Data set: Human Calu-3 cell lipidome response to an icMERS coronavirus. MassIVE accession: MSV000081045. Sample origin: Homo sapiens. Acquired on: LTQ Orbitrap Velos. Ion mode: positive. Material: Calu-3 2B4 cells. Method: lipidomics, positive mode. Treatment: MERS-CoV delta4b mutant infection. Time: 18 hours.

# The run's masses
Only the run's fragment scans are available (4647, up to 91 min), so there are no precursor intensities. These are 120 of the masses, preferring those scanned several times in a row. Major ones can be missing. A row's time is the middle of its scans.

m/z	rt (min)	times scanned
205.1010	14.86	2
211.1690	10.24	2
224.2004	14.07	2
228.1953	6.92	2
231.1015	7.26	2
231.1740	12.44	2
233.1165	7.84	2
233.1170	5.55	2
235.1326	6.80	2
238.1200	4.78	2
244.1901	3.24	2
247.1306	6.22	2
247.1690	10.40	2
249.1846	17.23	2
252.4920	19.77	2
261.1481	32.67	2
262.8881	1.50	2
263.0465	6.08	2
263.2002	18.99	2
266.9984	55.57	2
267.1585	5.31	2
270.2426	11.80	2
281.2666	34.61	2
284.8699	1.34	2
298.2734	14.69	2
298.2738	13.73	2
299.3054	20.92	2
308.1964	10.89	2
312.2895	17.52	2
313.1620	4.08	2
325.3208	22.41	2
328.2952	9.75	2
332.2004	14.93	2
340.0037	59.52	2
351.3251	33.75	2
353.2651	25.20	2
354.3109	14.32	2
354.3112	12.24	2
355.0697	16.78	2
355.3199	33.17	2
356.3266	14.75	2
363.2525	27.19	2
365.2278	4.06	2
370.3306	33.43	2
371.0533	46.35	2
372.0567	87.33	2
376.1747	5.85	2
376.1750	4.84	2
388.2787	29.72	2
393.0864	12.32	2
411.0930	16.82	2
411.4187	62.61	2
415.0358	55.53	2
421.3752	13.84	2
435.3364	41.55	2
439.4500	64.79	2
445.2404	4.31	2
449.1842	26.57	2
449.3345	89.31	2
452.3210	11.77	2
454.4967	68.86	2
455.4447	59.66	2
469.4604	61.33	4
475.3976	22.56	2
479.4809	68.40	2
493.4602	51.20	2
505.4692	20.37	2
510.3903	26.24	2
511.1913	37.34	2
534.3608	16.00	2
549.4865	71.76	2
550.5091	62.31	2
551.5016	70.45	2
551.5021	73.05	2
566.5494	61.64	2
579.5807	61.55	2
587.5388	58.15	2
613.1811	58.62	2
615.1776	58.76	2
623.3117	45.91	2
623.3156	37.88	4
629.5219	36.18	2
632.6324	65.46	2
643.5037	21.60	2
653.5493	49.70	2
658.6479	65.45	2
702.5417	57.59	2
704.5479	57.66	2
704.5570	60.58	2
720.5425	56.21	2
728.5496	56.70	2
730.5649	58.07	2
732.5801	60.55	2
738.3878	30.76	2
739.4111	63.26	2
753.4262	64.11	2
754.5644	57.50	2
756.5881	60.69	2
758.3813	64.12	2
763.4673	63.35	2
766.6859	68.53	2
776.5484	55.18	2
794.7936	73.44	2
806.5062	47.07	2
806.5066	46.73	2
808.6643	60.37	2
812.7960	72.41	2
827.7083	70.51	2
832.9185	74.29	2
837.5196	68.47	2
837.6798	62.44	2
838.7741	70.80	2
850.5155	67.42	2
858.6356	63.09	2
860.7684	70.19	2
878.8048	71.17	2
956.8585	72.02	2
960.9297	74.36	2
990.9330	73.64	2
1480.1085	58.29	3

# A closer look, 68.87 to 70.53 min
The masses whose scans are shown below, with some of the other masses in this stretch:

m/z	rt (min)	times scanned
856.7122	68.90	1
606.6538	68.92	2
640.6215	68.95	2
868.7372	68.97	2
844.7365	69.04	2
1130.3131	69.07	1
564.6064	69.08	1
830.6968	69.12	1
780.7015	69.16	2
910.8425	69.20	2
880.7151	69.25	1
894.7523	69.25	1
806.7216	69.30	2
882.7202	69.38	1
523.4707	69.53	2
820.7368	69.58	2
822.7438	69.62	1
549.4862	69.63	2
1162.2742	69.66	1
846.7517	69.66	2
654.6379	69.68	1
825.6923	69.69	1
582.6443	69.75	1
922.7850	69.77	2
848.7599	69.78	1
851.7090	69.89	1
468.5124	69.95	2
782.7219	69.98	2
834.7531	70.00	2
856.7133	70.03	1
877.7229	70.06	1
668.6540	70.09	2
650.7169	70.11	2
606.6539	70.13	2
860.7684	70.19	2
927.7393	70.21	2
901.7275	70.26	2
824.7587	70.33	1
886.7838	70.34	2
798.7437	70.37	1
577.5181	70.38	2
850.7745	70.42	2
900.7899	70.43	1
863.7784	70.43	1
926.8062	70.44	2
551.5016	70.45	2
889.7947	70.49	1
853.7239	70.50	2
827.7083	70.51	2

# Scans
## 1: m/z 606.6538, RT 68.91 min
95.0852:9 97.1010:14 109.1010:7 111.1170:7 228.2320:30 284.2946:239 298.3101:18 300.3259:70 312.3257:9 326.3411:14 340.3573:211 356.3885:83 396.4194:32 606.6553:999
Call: Ranked ion formulas (unconfirmed): C41H84NO+ 0.78. Assuming C41H84NO+: assigned product ions: 396.4194 C26H54NO+, 356.3885 C23H50NO+, 340.3573 C22H46NO+, 326.3411 C21H44NO+, 300.3259 C19H42NO+, 298.3101 C19H40NO+, 284.2946 C18H38NO+, 228.2320 C14H30NO+, 97.1010 C7H13+.

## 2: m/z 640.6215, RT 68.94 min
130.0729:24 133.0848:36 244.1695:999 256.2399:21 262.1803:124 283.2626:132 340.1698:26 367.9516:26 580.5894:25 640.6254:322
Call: Tentative composition C40H82NO4+. This scan alone may not settle the call.

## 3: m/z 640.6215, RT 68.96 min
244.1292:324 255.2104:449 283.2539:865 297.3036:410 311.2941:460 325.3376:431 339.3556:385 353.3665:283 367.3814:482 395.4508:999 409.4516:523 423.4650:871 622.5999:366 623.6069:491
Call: Tentative composition C40H82NO4+. This scan alone may not settle the call.

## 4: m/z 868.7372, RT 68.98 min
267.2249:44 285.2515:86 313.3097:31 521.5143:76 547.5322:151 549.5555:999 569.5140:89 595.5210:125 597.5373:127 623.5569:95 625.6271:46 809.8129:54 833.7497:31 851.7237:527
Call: Tentative composition C55H98NO6+.

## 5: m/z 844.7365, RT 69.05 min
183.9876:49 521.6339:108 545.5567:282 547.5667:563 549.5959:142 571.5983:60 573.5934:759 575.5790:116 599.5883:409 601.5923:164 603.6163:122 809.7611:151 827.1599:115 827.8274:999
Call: Tentative composition C53H98NO6+.

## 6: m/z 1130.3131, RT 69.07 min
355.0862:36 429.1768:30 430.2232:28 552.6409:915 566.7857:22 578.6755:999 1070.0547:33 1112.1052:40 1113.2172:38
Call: Likely siloxane background ion. This scan alone may not settle the call. Confidence 0.93.

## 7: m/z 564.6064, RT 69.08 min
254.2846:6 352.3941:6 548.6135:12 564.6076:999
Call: Ion formula C38H78NO+; adduct and structure open.

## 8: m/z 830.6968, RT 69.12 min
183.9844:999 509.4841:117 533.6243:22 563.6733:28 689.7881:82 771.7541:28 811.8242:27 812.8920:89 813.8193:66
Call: Tentative composition C48H97NO7P+. This scan alone may not settle the call. Some main peaks are unassigned, so the spectrum may be mixed.

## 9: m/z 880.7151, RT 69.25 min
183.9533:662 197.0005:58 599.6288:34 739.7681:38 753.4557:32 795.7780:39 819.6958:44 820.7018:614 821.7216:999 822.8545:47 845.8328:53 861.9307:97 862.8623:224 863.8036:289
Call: Tentative composition C50H100NNaO7P+. This scan alone may not settle the call.

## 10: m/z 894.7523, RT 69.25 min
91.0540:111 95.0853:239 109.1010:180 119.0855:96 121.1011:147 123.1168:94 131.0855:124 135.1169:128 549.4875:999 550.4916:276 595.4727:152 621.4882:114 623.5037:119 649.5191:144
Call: [M+NH4]+ of TG 54:7, C57H96O6 (rule-based lipid annotation).
Peak assignments: 91.0540 C7H7+; 95.0853 C7H11+; 109.1010 C8H13+; 119.0855 C9H11+; 121.1011 C9H13+; 123.1168 C9H15+; 131.0855 C10H11+; 135.1169 C10H15+; 549.4875 C35H65O4+; 595.4727 C39H63O4+; 621.4882 C41H65O4+; 623.5037 C41H67O4+; 649.5191 C43H69O4+

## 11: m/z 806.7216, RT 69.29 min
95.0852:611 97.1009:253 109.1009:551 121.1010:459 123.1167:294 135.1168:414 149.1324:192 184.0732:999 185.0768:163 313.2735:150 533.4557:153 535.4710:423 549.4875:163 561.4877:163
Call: Level 3: TG 47:2 | C50H92O6 | [M+NH4]+.
Peak assignments: 95.0852 C7H11+; 97.1009 C7H13+; 109.1009 C8H13+; 121.1010 C9H13+; 123.1167 C9H15+; 135.1168 C10H15+; 149.1324 C11H17+; 313.2735 C19H37O3+; 533.4557 C34H61O4+; 535.4710 C34H63O4+; 549.4875 C35H65O4+; 561.4877 C36H65O4+

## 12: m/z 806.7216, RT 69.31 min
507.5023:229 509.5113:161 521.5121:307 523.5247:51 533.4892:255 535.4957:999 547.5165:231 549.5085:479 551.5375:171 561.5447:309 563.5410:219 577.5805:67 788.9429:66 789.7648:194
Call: Tentative composition C50H96NO6+.

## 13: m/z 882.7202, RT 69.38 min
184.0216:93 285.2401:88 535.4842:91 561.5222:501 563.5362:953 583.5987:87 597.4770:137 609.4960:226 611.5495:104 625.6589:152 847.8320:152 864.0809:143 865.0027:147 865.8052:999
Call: Tentative composition C52H99NO7P+. The selected precursor is its M+2 isotope peak.

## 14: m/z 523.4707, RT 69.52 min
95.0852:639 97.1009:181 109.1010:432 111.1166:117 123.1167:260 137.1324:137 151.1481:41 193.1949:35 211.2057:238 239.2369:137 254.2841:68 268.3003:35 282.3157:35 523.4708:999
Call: Tentative composition C33H63O4+.
Peak assignments: 95.0852 C7H11+; 97.1009 C7H13+; 109.1010 C8H13+; 111.1166 C8H15+; 123.1167 C9H15+; 137.1324 C10H17+; 151.1481 C11H19+; 193.1949 C14H25+; 211.2057 C14H27O+; 239.2369 C16H31O+; 523.4708 C33H63O4+ (precursor)

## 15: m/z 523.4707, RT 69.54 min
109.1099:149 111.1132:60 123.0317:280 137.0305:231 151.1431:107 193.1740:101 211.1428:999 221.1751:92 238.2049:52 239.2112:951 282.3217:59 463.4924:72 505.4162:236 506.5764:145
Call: Ion formula C33H63O4+; adduct and structure open. This scan alone may not settle the call.

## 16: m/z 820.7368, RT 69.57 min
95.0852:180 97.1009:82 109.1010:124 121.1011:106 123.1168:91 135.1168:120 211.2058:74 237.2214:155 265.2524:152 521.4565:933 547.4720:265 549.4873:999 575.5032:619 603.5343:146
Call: [M+NH4]+ of TG 48:2, C51H94O6 (rule-based lipid annotation).
Peak assignments: 95.0852 C7H11+; 97.1009 C7H13+; 109.1010 C8H13+; 121.1011 C9H13+; 123.1168 C9H15+; 135.1168 C10H15+; 211.2058 C14H27O+; 237.2214 C16H29O+; 265.2524 C18H33O+; 521.4565 C33H61O4+; 547.4720 C35H63O4+; 549.4873 C35H65O4+; 575.5032 C37H67O4+; 603.5343 C39H71O4+

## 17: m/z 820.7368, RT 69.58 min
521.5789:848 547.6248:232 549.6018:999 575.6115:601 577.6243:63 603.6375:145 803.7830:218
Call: Tentative composition C51H98NO6+. This scan alone may not settle the call.

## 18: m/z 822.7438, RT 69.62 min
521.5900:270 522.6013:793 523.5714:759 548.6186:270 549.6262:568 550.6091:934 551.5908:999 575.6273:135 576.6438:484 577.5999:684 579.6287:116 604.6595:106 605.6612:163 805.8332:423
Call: Tentative composition C51H98NO6+. The selected precursor is its M+2 isotope peak.

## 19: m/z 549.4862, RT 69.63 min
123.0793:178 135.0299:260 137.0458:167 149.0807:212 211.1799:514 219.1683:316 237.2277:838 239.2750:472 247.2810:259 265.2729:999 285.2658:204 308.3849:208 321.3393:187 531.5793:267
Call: Ion formula C35H65O4+; adduct and structure open. This scan alone may not settle the call.

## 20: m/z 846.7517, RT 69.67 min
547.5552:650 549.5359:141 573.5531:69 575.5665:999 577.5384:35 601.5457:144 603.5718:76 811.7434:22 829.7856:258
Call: Tentative composition C53H100NO6+. This scan alone may not settle the call.

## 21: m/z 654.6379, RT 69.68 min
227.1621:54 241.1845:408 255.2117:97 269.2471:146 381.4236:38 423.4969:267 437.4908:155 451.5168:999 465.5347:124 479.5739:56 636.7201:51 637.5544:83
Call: Tentative composition C41H84NO4+. Some main peaks are unassigned, so the spectrum may be mixed.

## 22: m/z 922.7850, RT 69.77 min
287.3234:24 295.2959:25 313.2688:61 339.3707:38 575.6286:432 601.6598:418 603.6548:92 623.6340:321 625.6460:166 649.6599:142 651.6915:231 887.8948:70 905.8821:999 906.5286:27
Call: Tentative composition C59H104NO6+.

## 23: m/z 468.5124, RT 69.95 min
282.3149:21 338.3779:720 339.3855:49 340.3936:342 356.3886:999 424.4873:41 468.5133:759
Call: Likely formula C31H66NO ([M]+, ion C31H66NO+). Confidence 0.86.
Peak assignments: 338.3779 C23H48N+; 340.3936 C23H50N+; 356.3886 C23H50NO+; 424.4873 C29H62N+; 468.5133 C31H66NO+ (precursor)

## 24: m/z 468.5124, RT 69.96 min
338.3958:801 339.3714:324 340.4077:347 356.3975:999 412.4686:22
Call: Ion formula C31H66NO+; adduct and structure open. This scan alone may not settle the call. Some main peaks are unassigned, so the spectrum may be mixed.

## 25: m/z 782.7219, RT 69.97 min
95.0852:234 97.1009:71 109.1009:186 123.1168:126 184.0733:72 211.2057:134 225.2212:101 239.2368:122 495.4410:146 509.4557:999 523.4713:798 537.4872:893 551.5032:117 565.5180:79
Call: [M+NH4]+ of TG 45:0, C48H92O6 (rule-based lipid annotation).
Peak assignments: 95.0852 C7H11+; 97.1009 C7H13+; 109.1009 C8H13+; 123.1168 C9H15+; 211.2057 C14H27O+; 225.2212 C15H29O+; 239.2368 C16H31O+; 495.4410 C31H59O4+; 509.4557 C32H61O4+; 523.4713 C33H63O4+; 537.4872 C34H65O4+; 551.5032 C35H67O4+; 565.5180 C36H69O4+

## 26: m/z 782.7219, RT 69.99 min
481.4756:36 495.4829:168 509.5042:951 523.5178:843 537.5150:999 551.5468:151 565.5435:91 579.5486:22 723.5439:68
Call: Ion formula C48H96NO6+; adduct and structure open.

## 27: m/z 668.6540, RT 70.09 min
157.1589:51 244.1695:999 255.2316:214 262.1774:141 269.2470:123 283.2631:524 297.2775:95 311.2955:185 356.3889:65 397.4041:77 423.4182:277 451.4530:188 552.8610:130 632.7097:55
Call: Ion formula C42H86NO4+; adduct and structure open.

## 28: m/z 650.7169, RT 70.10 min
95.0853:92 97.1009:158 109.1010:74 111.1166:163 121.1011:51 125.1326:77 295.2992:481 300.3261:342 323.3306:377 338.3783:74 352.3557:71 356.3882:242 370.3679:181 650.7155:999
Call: Ranked ion formulas (unconfirmed): C44H92NO+ 0.66. Assuming C44H92NO+: fragments: 356.3882 C23H50NO+, 338.3783 C23H48N+, 323.3306 C22H43O+, 300.3261 C19H42NO+, 295.2992 C20H39O+, 125.1326 C9H17+, 111.1166 C8H15+, 109.1010 C8H13+, 97.1009 C7H13+, 95.0853 C7H11+.

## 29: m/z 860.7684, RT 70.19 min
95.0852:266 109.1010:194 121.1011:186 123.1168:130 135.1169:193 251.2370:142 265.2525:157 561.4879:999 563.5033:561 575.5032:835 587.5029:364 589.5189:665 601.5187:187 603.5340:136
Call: [M+NH4]+ of TG 51:3, C54H98O6 (rule-based lipid annotation).
Peak assignments: 95.0852 C7H11+; 109.1010 C8H13+; 121.1011 C9H13+; 123.1168 C9H15+; 135.1169 C10H15+; 251.2370 C17H31O+; 265.2525 C18H33O+; 561.4879 C36H65O4+; 563.5033 C36H67O4+; 575.5032 C37H67O4+; 587.5029 C38H67O4+; 589.5189 C38H69O4+; 601.5187 C39H69O4+; 603.5340 C39H71O4+

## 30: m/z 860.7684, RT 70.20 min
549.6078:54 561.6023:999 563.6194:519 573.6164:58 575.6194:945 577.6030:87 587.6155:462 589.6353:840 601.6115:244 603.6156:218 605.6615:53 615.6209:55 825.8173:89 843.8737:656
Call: Tentative composition C54H102NO6+.

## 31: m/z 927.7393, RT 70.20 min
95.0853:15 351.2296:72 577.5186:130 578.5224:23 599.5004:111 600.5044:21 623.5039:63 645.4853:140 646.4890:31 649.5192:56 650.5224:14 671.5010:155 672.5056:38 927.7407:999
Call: Tentative composition C59H100NaO6+.
Peak assignments: 95.0853 C7H11+; 351.2296 C22H32NaO2+; 599.5004 C37H68NaO4+; 623.5039 C41H67O4+; 649.5192 C43H69O4+; 671.5010 C43H68NaO4+; 927.7407 C59H100NaO6+ (precursor)

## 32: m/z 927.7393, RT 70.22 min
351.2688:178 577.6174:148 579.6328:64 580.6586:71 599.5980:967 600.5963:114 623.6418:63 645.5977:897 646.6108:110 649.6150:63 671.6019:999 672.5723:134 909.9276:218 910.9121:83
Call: Ion formula C59H100NaO6+; adduct and structure open. Confidence 0.96. Likely class: Glycerolipids. This scan alone may not settle the call.
Peak assignments: 351.2688 C25H35O+; 599.5980 C38H79O4+; 645.5977 C46H77O+; 649.6150 C42H81O4+

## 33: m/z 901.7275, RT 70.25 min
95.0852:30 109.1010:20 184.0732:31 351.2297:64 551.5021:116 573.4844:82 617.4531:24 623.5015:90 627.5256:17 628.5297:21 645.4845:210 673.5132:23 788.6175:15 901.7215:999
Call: Tentative composition C57H98NaO6+.
Peak assignments: 95.0852 C7H11+; 109.1010 C8H13+; 351.2297 C22H32NaO2+; 573.4844 C35H66NaO4+; 617.4531 C39H62NaO4+; 645.4845 C41H66NaO4+; 901.7215 C57H98NaO6+ (precursor)

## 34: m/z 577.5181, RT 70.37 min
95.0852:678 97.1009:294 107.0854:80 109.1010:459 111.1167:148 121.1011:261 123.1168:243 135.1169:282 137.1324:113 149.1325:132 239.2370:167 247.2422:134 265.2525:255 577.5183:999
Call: Ion formula C37H69O4+; adduct and structure open. Confidence 1.00. Likely class: Glycerolipids.
Peak assignments: 95.0852 C7H11+; 97.1009 C7H13+; 107.0854 C8H11+; 109.1010 C8H13+; 111.1167 C8H15+; 121.1011 C9H13+; 123.1168 C9H15+; 135.1169 C10H15+; 137.1324 C10H17+; 149.1325 C11H17+; 239.2370 C16H31O+; 247.2422 C18H31+; 265.2525 C18H33O+; 577.5183 C37H69O4+ (precursor)

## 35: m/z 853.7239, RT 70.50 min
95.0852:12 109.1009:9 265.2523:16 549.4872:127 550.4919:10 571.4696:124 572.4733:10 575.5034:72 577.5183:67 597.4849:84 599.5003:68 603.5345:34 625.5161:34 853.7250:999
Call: Likely formula C53H98O6 ([M+Na]+, ion C53H98NaO6+). Confidence 0.96.
Peak assignments: 95.0852 C7H11+; 109.1009 C8H13+; 265.2523 C18H33O+; 575.5034 C37H67O4+; 597.4849 C37H66NaO4+; 599.5003 C37H68NaO4+; 603.5345 C39H71O4+; 625.5161 C39H70NaO4+; 853.7250 C53H98NaO6+ (precursor)

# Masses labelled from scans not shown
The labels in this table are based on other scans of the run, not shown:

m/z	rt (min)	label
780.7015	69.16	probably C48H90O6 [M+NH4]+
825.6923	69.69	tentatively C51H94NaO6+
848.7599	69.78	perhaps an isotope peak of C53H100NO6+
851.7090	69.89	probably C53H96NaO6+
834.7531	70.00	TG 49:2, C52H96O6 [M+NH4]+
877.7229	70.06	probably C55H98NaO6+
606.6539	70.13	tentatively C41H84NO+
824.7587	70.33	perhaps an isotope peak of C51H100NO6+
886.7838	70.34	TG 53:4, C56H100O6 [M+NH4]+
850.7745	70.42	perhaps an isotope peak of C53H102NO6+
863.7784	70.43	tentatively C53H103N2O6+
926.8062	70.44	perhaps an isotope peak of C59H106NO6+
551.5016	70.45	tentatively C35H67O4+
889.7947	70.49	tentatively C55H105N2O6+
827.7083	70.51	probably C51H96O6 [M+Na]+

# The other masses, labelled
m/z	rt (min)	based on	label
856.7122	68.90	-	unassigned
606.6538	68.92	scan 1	unassigned
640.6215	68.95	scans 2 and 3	tentatively C40H82NO4+
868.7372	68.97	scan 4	tentatively C55H98NO6+
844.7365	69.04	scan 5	tentatively C53H98NO6+
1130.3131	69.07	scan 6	probably a siloxane background ion
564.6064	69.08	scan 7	probably C38H78NO+
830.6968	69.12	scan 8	tentatively C48H97NO7P+ (the spectrum may be mixed)
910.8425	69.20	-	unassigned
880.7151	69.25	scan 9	tentatively C50H100NNaO7P+
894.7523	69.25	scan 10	TG 54:7, C57H96O6 [M+NH4]+
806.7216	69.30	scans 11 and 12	TG 47:2, C50H92O6 [M+NH4]+
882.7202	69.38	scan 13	perhaps an isotope peak of C52H99NO7P+
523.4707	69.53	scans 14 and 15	tentatively C33H63O4+
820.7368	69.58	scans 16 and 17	TG 48:2, C51H94O6 [M+NH4]+
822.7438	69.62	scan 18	perhaps an isotope peak of C51H98NO6+
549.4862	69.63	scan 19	probably C35H65O4+
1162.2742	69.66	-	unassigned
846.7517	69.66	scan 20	tentatively C53H100NO6+
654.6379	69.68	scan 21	tentatively C41H84NO4+ (the spectrum may be mixed)
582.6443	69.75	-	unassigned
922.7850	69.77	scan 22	tentatively C59H104NO6+
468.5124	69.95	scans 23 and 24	probably C31H66NO [M]+
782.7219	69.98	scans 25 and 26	TG 45:0, C48H92O6 [M+NH4]+
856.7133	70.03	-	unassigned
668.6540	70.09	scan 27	probably C42H86NO4+
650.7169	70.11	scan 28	unassigned
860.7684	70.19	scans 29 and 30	TG 51:3, C54H98O6 [M+NH4]+
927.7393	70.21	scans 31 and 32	tentatively C59H100NaO6+
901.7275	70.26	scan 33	tentatively C57H98NaO6+
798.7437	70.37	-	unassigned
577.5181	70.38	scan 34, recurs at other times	C37H69O4+ (perhaps background, or a peak's tail)
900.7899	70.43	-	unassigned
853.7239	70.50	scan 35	probably C53H98O6 [M+Na]+